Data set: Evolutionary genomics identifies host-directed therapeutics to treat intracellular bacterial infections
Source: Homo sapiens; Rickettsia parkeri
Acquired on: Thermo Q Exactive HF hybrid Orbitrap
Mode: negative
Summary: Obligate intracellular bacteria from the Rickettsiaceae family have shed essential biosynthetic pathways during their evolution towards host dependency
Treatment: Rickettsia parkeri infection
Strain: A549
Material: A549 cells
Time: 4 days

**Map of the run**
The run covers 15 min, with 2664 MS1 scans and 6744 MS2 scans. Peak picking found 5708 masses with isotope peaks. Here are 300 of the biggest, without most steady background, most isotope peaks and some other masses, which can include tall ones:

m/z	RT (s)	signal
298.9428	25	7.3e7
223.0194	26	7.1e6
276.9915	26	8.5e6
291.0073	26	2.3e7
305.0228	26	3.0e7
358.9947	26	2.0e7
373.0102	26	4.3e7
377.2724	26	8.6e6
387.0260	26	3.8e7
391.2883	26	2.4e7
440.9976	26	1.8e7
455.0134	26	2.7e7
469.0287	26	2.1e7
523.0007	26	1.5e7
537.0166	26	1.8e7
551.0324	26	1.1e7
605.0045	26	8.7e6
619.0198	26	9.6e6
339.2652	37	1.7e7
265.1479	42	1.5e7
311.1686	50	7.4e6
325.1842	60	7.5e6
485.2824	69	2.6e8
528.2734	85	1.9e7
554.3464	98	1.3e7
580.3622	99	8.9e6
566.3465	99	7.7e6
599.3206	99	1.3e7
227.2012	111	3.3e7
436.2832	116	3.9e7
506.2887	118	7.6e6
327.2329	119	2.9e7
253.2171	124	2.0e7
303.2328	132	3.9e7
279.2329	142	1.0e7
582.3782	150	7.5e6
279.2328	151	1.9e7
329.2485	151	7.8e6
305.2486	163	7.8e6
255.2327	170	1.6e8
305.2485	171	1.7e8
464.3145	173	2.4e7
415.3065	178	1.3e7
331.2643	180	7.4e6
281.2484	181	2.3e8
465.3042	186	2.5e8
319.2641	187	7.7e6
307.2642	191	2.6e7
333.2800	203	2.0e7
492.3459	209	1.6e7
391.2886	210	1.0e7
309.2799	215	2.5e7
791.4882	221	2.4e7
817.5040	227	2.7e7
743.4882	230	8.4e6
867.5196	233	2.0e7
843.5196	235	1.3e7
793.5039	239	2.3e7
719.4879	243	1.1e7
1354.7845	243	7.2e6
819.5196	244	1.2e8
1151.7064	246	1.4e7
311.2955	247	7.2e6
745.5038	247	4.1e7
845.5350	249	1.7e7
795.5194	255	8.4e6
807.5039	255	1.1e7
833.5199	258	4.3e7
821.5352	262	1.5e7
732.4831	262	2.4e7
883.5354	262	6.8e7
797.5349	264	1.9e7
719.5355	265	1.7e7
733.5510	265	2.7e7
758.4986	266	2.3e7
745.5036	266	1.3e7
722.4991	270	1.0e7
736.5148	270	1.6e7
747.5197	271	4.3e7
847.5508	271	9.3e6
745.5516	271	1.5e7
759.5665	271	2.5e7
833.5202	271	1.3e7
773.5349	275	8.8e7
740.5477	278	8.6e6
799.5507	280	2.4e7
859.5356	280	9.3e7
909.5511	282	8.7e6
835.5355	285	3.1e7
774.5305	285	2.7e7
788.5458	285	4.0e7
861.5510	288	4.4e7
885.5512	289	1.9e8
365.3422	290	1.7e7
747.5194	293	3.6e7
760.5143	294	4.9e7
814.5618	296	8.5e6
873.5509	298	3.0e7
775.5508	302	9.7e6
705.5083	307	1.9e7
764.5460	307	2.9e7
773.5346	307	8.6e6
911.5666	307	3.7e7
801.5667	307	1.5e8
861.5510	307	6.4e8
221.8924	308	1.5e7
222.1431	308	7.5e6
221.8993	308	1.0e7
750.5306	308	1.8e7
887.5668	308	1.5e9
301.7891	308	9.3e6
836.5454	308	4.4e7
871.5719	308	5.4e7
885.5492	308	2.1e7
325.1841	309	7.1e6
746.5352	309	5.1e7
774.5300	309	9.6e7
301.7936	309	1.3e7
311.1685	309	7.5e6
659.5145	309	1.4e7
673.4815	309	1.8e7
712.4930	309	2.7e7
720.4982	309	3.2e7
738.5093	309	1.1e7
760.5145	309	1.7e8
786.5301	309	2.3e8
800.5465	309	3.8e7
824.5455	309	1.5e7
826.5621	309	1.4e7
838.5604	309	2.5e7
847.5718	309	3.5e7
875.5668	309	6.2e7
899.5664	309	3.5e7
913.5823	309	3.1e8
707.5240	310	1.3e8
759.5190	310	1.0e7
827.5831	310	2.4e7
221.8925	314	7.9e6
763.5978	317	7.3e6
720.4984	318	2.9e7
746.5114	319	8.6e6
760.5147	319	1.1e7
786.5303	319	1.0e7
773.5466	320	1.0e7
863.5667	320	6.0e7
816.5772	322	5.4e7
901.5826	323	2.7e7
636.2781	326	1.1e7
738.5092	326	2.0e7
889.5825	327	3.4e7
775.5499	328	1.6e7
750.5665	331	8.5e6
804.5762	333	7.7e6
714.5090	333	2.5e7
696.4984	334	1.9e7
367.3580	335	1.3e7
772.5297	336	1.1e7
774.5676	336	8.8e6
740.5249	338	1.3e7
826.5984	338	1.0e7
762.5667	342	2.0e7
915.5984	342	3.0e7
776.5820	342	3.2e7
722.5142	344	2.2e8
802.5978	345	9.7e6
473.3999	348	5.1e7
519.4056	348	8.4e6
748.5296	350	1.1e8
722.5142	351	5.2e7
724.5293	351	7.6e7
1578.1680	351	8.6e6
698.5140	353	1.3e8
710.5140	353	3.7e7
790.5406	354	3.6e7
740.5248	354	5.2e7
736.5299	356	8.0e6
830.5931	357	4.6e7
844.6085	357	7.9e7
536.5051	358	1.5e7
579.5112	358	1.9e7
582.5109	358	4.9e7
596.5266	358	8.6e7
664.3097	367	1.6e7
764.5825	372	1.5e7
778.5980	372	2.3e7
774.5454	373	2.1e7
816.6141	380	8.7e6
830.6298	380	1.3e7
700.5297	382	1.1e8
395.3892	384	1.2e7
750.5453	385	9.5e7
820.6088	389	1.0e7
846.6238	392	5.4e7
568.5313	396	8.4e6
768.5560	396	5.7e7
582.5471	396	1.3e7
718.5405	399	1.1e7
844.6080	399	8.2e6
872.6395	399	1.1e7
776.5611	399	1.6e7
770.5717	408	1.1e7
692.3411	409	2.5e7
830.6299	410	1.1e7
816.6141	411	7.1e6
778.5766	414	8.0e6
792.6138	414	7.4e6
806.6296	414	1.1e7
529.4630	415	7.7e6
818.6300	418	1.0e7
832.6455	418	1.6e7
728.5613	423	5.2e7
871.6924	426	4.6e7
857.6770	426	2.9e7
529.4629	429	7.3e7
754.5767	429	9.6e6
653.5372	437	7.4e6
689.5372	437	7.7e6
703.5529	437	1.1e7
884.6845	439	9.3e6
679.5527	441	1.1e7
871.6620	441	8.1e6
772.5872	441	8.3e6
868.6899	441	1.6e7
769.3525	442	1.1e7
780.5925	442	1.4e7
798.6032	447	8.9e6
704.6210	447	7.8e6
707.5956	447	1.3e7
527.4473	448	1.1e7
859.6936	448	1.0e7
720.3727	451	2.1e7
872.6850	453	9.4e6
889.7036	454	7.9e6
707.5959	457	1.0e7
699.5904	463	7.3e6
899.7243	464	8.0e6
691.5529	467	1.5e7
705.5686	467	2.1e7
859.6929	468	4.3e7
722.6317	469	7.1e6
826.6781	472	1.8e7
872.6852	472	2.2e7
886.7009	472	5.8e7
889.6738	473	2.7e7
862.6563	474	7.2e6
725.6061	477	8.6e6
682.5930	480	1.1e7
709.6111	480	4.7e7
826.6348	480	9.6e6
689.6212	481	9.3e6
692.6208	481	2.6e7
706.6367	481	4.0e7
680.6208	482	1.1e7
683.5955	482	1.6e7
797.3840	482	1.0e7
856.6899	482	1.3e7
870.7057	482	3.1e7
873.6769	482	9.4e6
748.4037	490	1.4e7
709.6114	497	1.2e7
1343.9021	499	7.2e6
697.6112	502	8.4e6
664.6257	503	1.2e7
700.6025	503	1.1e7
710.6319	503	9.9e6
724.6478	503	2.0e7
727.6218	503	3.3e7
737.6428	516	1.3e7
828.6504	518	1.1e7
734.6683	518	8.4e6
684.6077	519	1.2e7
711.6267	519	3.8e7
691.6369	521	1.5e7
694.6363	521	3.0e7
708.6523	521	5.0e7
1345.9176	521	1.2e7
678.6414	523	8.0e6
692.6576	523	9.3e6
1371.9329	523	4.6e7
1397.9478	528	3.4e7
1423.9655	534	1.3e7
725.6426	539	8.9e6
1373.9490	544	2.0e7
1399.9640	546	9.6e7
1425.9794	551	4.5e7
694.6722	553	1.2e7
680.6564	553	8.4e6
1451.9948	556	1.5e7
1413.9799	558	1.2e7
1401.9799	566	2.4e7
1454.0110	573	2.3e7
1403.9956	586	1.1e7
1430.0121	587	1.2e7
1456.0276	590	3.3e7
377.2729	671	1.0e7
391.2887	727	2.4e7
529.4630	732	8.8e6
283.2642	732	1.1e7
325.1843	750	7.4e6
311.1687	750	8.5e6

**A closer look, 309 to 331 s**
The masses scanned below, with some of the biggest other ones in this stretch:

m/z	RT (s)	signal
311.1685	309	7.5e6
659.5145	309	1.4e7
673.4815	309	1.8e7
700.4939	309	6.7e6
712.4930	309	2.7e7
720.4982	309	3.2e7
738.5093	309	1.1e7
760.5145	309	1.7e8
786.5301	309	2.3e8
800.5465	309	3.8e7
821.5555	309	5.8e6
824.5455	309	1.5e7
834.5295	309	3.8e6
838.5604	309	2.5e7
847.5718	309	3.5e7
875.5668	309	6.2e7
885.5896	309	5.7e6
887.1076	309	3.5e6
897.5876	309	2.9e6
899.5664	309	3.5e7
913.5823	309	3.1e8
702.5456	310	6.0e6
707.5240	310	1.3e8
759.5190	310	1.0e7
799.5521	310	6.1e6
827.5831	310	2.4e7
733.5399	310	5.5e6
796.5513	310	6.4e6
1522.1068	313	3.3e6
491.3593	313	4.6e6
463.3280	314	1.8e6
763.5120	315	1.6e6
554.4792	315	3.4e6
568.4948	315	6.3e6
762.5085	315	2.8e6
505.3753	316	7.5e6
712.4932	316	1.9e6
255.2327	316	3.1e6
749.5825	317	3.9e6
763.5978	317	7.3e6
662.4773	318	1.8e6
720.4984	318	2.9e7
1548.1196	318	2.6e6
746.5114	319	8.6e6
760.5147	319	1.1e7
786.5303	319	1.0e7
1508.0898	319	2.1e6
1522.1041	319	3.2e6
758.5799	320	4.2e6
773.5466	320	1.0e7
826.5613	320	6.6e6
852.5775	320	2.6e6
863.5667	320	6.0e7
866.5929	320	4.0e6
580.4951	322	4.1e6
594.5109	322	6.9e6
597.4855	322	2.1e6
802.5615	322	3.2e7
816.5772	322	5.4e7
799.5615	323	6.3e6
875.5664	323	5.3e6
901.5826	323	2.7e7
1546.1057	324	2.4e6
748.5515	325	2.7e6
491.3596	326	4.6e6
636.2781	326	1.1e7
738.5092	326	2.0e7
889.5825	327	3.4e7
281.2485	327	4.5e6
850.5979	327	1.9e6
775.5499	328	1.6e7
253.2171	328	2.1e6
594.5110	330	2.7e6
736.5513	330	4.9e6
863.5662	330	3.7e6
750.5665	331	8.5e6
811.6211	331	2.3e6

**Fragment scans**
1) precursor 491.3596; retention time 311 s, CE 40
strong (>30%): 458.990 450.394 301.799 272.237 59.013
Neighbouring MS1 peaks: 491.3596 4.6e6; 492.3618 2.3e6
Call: Tentative composition C26H51O8-. A better scan would help confirm this. Much of the strong signal is not assigned to this ion.

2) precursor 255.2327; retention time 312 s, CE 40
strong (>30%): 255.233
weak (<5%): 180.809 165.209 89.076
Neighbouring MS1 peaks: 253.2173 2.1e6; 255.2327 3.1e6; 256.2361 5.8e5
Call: Tentative composition C16H31O2-. A better scan would help confirm this.

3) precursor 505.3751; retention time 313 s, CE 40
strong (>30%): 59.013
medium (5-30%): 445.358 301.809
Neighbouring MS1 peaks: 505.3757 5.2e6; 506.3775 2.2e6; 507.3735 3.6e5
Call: Tentative composition C27H53O8-. A better scan would help confirm this.

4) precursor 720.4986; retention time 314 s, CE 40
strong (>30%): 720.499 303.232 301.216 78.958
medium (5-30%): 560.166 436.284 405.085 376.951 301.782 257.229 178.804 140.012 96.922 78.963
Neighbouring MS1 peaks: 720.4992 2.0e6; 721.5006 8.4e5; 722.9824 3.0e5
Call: C41H71NO7P-; most likely C41H72NO7P as [M-H]-. No structure assigned. Estimated probability 0.93. Class: Glycerophospholipids. A better scan would help confirm this.
Peak formulas, by exact mass:
  78.958 O3P-
  140.012 C2H7NO4P-
  301.216 C20H29O2-
  303.232 C20H31O2-
  436.284 C21H43NO6P-
  720.499 C41H71NO7P- precursor

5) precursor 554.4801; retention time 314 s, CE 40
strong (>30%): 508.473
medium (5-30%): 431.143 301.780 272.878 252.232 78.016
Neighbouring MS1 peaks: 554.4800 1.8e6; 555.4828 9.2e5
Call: Ion formula C33H64NO5-; adduct and structure open. Estimated probability 0.93. Class: Sphingolipids.
Peak formulas, by exact mass:
  252.232 C16H30NO-
  508.473 C32H62NO3- (loss of CH2O2)

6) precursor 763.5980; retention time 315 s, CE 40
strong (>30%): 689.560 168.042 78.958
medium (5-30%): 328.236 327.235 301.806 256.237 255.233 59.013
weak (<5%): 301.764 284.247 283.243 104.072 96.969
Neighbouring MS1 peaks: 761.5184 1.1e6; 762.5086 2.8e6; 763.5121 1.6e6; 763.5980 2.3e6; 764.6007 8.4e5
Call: Ion formula C41H84N2O8P-; adduct and structure open. Estimated probability 1.00. Class: Sphingolipids.
Peak formulas, by exact mass:
  168.042 C4H11NO4P-
  255.233 C16H31O2-
  689.560 C38H78N2O6P- (loss of C3H6O2)

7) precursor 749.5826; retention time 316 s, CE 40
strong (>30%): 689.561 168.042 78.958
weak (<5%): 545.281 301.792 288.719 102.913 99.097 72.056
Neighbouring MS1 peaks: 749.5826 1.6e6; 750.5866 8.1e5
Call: Fragments are those of a sphingomyelin. Mass fits SM 34:0;O2, C39H81N2O6P, as [M+HCOO]-. Only the total of carbons and double bonds is known.
Peak formulas, by exact mass:
  168.042 C4H11NO4P-
  689.561 C38H78N2O6P- (loss of C2H4O2)

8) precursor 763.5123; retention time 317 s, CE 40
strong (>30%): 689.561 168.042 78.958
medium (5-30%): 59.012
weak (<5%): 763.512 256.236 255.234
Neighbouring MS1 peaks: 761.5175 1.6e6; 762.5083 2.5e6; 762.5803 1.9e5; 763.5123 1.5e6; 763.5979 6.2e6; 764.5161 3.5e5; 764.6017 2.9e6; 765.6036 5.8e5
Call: Tentative composition C43H73NO8P-. The selected precursor is its M+1 isotope peak. The spectrum may be mixed.

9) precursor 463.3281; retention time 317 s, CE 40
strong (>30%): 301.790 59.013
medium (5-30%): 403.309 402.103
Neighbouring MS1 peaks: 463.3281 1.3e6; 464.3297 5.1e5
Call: Tentative composition C24H47O8-. A better scan would help confirm this.

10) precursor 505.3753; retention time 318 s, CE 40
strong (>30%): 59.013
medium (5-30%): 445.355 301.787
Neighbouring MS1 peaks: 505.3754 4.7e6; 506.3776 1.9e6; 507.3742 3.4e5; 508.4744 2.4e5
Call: Tentative composition C27H53O8-. A better scan would help confirm this.

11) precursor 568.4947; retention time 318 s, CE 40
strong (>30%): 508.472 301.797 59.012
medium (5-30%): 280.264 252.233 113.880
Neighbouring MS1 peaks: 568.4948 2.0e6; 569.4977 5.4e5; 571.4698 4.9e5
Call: Ion formula C34H66NO5-; adduct and structure open. A better scan would help confirm this.

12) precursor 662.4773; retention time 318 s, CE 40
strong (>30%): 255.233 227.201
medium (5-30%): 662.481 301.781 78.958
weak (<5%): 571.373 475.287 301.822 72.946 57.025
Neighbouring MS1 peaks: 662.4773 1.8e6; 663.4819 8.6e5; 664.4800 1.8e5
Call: C35H69NO8P-; most likely C35H70NO8P as [M-H]-. No structure assigned. Estimated probability 0.98. Class: Glycerophospholipids.
Peak formulas, by exact mass:
  227.201 C14H27O2-
  255.233 C16H31O2-
  662.481 C35H69NO8P- precursor

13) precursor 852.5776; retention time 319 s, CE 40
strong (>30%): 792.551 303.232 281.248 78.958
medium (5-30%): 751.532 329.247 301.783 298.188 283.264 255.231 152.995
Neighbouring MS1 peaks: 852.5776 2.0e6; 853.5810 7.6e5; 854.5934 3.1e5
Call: Level 3: PC 18:1_20:4 | C46H82NO8P | [M+HCOO]-.
Peak formulas, by exact mass:
  152.995 C3H6O5P-
  281.248 C18H33O2-
  283.264 C18H35O2-
  303.232 C20H31O2-
  329.247 C22H33O2-
  751.532 C46H74NO5P-•

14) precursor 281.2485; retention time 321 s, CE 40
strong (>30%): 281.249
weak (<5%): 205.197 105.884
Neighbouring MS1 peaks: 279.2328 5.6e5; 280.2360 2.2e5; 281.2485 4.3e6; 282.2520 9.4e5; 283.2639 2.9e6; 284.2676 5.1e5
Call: Tentative composition C18H33O2-. A better scan would help confirm this. Estimated probability 0.88.
Peak formulas, by exact mass:
  205.197 C15H25- (loss of C3H8O2)
  281.249 C18H33O2- precursor

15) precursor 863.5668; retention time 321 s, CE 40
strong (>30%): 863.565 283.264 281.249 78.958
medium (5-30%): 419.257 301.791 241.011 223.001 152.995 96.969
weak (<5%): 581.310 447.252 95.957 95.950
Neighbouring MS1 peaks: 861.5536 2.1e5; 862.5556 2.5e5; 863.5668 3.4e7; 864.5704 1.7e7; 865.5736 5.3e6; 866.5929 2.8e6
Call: [M-H]- of PI 18:0_18:1, C45H85O13P (rule-based lipid annotation).
Peak formulas, by exact mass:
  96.969 H2O4P-
  152.995 C3H6O5P-
  223.001 C6H8O7P-
  241.011 C6H10O8P-
  281.249 C18H33O2-
  283.264 C18H35O2-
  581.310 C27H50O11P-
  863.565 C45H84O13P- precursor

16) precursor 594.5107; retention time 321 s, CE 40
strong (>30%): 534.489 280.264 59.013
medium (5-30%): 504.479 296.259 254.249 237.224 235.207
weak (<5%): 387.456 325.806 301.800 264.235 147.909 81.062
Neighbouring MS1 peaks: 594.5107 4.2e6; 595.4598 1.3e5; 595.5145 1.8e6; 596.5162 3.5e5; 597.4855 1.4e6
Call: Ion formula C36H68NO5-; adduct and structure open. Estimated probability 1.00.
Peak formulas, by exact mass:
  235.207 C16H27O-
  254.249 C16H32NO-
  280.264 C18H34NO-
  296.259 C18H34NO2-
  504.479 C33H62NO2- (loss of C3H6O3)
  534.489 C34H64NO3- (loss of C2H4O2)

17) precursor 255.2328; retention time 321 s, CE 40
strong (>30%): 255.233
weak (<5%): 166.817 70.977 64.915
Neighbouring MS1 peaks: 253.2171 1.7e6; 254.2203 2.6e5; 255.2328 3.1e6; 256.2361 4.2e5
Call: Tentative composition C16H31O2-. A better scan would help confirm this.

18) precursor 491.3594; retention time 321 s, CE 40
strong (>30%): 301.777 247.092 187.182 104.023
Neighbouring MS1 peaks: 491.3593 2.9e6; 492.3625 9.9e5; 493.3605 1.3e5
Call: Tentative composition C26H51O8-. A better scan would help confirm this. Much of the strong signal is not assigned to this ion.

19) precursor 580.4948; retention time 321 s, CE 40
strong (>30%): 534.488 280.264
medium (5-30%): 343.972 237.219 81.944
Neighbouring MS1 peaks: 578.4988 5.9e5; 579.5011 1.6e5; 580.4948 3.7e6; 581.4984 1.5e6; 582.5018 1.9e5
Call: Appears at about the same time as scan 16, and the two masses fit one molecule, C34H65NO3, as [M+CH3COO]- there and [M+HCOO]- here. The ion is then C35H66NO5-.
Peak formulas, by exact mass:
  280.264 C18H34NO-
  534.488 C34H64NO3- (loss of CH2O2)

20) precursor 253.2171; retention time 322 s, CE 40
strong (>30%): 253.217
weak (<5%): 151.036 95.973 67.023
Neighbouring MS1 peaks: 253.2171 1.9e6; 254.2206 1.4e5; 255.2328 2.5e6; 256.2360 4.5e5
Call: Tentative composition C16H29O2-. A better scan would help confirm this.

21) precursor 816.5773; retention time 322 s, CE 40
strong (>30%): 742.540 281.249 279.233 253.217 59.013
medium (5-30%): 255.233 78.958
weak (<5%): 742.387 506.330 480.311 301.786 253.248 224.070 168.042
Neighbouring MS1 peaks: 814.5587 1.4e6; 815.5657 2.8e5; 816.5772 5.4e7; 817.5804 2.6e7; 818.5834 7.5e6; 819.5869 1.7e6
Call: phosphatidylcholine; PC 16:1_18:1; C42H80NO8P; [M+CH3COO]-.
Peak formulas, by exact mass:
  253.217 C16H29O2-
  255.233 C16H31O2-
  279.233 C18H31O2-
  281.249 C18H33O2-
  742.540 C41H77NO8P- (loss of C3H6O2)

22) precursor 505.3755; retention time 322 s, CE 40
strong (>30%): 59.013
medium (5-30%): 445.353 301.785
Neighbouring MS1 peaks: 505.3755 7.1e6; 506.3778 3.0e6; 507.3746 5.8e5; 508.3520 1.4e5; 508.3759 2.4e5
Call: Tentative composition C27H53O8-. A better scan would help confirm this.

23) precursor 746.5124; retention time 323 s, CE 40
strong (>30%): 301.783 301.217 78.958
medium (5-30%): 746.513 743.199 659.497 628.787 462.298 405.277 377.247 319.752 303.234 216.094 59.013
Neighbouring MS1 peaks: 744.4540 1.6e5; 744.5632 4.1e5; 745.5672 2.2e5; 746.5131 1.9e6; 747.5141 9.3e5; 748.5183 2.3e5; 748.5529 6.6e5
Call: C43H73NO7P-; most likely C43H74NO7P as [M-H]-. No structure assigned. Estimated probability 0.87. Class: Glycerophospholipids.
Peak formulas, by exact mass:
  301.217 C20H29O2-
  377.247 C26H33O2-
  405.277 C21H42O5P-
  462.298 C23H45NO6P-
  746.513 C43H73NO7P- precursor

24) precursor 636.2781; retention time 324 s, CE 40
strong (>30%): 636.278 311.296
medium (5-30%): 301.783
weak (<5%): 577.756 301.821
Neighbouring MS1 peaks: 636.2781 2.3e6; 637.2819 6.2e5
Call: Ranked ion formulas (unconfirmed): C30H42N3O12-, score 0.23.

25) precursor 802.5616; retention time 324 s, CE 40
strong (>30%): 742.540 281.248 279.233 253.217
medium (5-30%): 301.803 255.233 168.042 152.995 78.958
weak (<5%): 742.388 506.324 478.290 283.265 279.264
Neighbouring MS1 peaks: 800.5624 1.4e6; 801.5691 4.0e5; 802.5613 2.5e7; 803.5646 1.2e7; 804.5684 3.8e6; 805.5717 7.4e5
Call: Comes out with scan 21, and the two masses fit one molecule, C42H80NO8P, as [M+CH3COO]- there and [M+HCOO]- here. phosphatidylcholine; PC 16:1_18:1; C42H80NO8P; [M+HCOO]-.
Peak formulas, by exact mass:
  152.995 C3H6O5P-
  168.042 C4H11NO4P-
  253.217 C16H29O2-
  255.233 C16H31O2-
  279.233 C18H31O2-
  281.248 C18H33O2-
  742.540 C41H77NO8P- (loss of C2H4O2)

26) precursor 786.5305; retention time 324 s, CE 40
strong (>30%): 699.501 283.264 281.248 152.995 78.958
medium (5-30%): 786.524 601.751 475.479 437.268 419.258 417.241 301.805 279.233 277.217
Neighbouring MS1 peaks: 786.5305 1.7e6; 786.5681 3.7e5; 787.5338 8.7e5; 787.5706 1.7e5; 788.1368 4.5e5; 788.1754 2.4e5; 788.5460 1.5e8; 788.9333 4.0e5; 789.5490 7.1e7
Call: Ion formula C42H77NO10P-; adduct and structure open.

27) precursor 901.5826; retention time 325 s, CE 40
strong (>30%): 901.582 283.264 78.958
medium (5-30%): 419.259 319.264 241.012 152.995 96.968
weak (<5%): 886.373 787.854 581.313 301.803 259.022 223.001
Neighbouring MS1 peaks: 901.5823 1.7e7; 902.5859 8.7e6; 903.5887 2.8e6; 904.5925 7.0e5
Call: Level 3: PI 18:0_21:3 | C48H87O13P | [M-H]-.
Peak formulas, by exact mass:
  152.995 C3H6O5P-
  223.001 C6H8O7P-
  241.012 C6H10O8P-
  283.264 C18H35O2-
  319.264 C21H35O2-
  419.259 C28H35O3-
  901.582 C48H86O13P- precursor

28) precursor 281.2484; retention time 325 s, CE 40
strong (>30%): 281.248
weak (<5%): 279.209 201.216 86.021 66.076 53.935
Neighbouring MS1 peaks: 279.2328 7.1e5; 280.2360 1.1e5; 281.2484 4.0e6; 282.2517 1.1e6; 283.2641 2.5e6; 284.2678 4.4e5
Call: Tentative composition C18H33O2-. A better scan would help confirm this.

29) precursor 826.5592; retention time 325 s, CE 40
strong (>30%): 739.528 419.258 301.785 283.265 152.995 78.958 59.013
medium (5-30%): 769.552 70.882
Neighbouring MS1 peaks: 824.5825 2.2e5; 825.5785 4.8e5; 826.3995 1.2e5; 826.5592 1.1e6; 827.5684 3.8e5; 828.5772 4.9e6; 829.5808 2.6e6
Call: Tentative composition C45H81NO10P-.

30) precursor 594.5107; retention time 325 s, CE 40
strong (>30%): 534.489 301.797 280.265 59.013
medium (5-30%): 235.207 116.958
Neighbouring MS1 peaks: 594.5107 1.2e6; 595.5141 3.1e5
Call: Tentatively the lipid Cer 34:2;O2 (C34H65NO3, [M+CH3COO]-).

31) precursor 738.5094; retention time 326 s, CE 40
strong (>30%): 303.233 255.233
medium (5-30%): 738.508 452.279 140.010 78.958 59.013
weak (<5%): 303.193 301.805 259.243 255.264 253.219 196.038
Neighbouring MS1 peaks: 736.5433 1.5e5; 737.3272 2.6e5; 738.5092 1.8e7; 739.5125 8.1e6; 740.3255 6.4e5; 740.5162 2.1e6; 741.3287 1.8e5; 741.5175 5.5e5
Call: Lipid: PE 16:0_20:4 (C41H74NO8P, [M-H]-).
Peak formulas, by exact mass:
  196.038 C5H11NO5P-
  255.233 C16H31O2-
  259.243 C19H31-
  303.233 C20H31O2-
  452.279 C21H43NO7P-
  738.508 C41H73NO8P- precursor

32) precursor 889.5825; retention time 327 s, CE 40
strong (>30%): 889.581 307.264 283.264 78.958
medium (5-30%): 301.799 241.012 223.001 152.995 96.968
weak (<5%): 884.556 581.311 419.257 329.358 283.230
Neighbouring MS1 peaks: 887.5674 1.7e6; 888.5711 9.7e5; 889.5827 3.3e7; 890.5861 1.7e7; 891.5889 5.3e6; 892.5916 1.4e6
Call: PI 18:0_20:2, C47H87O13P, [M-H]-; phosphatidylinositol by its class-specific fragments.
Peak formulas, by exact mass:
  152.995 C3H6O5P-
  223.001 C6H8O7P-
  241.012 C6H10O8P-
  283.264 C18H35O2-
  307.264 C20H35O2-
  581.311 C27H50O11P-
  889.581 C47H86O13P- precursor

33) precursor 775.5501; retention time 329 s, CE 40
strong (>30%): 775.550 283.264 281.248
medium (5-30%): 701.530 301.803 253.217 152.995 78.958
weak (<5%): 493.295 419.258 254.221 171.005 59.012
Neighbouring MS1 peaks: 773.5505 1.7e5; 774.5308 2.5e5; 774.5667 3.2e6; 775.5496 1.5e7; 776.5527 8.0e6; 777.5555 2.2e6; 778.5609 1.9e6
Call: [M-H]- of PG 18:0_18:1, C42H81O10P (rule-based lipid annotation).
Peak formulas, by exact mass:
  152.995 C3H6O5P-
  253.217 C16H29O2-
  281.248 C18H33O2-
  283.264 C18H35O2-
  419.258 C28H35O3-
  775.550 C42H80O10P- precursor

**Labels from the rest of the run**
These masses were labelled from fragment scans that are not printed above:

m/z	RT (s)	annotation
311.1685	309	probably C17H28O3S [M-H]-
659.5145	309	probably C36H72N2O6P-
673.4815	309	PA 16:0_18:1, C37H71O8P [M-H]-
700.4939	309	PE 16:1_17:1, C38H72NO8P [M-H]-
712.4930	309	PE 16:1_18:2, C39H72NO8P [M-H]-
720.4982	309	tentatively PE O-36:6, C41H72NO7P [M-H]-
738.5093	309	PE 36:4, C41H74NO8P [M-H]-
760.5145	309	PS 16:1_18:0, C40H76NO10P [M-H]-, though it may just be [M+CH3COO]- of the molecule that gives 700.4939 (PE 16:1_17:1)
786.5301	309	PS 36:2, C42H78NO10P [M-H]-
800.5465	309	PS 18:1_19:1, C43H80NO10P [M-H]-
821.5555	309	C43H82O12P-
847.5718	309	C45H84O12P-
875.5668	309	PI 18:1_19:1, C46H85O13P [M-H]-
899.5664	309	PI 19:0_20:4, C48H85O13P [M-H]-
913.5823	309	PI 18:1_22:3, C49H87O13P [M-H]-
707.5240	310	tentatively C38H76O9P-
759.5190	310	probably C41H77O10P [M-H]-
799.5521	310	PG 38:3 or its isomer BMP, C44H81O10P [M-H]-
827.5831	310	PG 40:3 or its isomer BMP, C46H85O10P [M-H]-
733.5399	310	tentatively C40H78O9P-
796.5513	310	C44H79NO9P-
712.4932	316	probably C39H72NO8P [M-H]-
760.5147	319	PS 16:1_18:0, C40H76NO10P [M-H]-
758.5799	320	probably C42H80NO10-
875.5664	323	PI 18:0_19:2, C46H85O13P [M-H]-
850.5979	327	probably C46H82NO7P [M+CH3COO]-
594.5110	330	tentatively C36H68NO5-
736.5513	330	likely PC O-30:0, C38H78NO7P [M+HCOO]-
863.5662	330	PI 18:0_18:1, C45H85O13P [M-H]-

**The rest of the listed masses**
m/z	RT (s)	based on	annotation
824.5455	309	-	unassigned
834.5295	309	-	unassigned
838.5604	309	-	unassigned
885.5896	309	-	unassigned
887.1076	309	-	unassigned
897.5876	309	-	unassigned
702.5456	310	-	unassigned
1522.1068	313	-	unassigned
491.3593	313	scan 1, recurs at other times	tentatively C26H51O8- (the spectrum may be mixed) (perhaps background, or a peak's tail)
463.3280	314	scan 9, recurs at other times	tentatively C24H47O8- (perhaps background, or a peak's tail)
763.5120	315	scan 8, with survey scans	probably an isotope peak of 762.5085
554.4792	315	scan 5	C33H64NO5-
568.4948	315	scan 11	probably C34H66NO5-
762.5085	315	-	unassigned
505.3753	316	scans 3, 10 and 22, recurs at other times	tentatively C27H53O8- (perhaps background, or a peak's tail)
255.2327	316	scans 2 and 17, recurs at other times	tentatively C16H31O2- (perhaps background, or a peak's tail)
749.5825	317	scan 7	SM 34:0;O2, C39H81N2O6P [M+HCOO]-
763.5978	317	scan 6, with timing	probably [M+CH3COO]- of the molecule that gives 749.5825 (SM 34:0;O2)
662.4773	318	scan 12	probably C35H70NO8P [M-H]-
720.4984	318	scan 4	probably C41H72NO7P [M-H]-
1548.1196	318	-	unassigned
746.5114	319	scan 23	probably C43H74NO7P [M-H]-
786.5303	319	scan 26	probably C42H77NO10P-
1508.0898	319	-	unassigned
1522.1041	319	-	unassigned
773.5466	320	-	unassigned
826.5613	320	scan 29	tentatively C45H81NO10P-
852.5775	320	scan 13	PC 18:1_20:4, C46H82NO8P [M+HCOO]-
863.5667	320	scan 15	PI 18:0_18:1, C45H85O13P [M-H]-
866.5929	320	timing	probably [M+CH3COO]- of the molecule that gives 852.5775 (PC 18:1_20:4)
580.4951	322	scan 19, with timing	probably [M+HCOO]- of the molecule that gives 594.5109 (tentatively Cer 34:2;O2)
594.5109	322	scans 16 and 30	tentatively Cer 34:2;O2, C34H65NO3 [M+CH3COO]-
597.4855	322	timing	probably [M+NO3]- of the molecule that gives 594.5109 (tentatively Cer 34:2;O2)
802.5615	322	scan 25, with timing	probably [M+HCOO]- of the molecule that gives 816.5772 (PC 16:1_18:1)
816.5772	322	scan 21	PC 16:1_18:1, C42H80NO8P [M+CH3COO]-
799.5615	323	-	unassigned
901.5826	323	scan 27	PI 18:0_21:3, C48H87O13P [M-H]-
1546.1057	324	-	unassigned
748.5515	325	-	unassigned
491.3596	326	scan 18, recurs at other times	tentatively C26H51O8- (the spectrum may be mixed) (perhaps background, or a peak's tail)
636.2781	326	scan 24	unassigned
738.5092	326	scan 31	PE 16:0_20:4, C41H74NO8P [M-H]-
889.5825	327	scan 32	PI 18:0_20:2, C47H87O13P [M-H]-
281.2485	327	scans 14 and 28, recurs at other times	tentatively C18H33O2- (perhaps background, or a peak's tail)
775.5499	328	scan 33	PG 18:0_18:1 or its isomer BMP, C42H81O10P [M-H]-
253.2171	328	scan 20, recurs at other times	tentatively C16H29O2- (perhaps background, or a peak's tail)
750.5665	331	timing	probably [M+CH3COO]- of the molecule that gives 736.5513 (likely PC O-30:0)
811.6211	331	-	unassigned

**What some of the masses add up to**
- At 317 s, 2 masses probably come from one molecule, SM 34:0;O2 (C39H81N2O6P): 749.5825 [M+HCOO]- and 763.5978 [M+CH3COO]-.
- At 320 s, 2 masses probably come from one molecule, PC 18:1_20:4 (C46H82NO8P): 852.5775 [M+HCOO]- and 866.5929 [M+CH3COO]-.
- At 322 s, 3 masses probably come from one molecule, tentatively Cer 34:2;O2 (C34H65NO3): 594.5109 [M+CH3COO]-, 580.4951 [M+HCOO]- and 597.4855 [M+NO3]-.
- At 322 s, 2 masses probably come from one molecule, PC 16:1_18:1 (C42H80NO8P): 816.5772 [M+CH3COO]- and 802.5615 [M+HCOO]-.
- At 330 s, 2 masses probably come from one molecule, likely PC O-30:0 (C38H78NO7P): 736.5513 [M+HCOO]- and 750.5665 [M+CH3COO]-.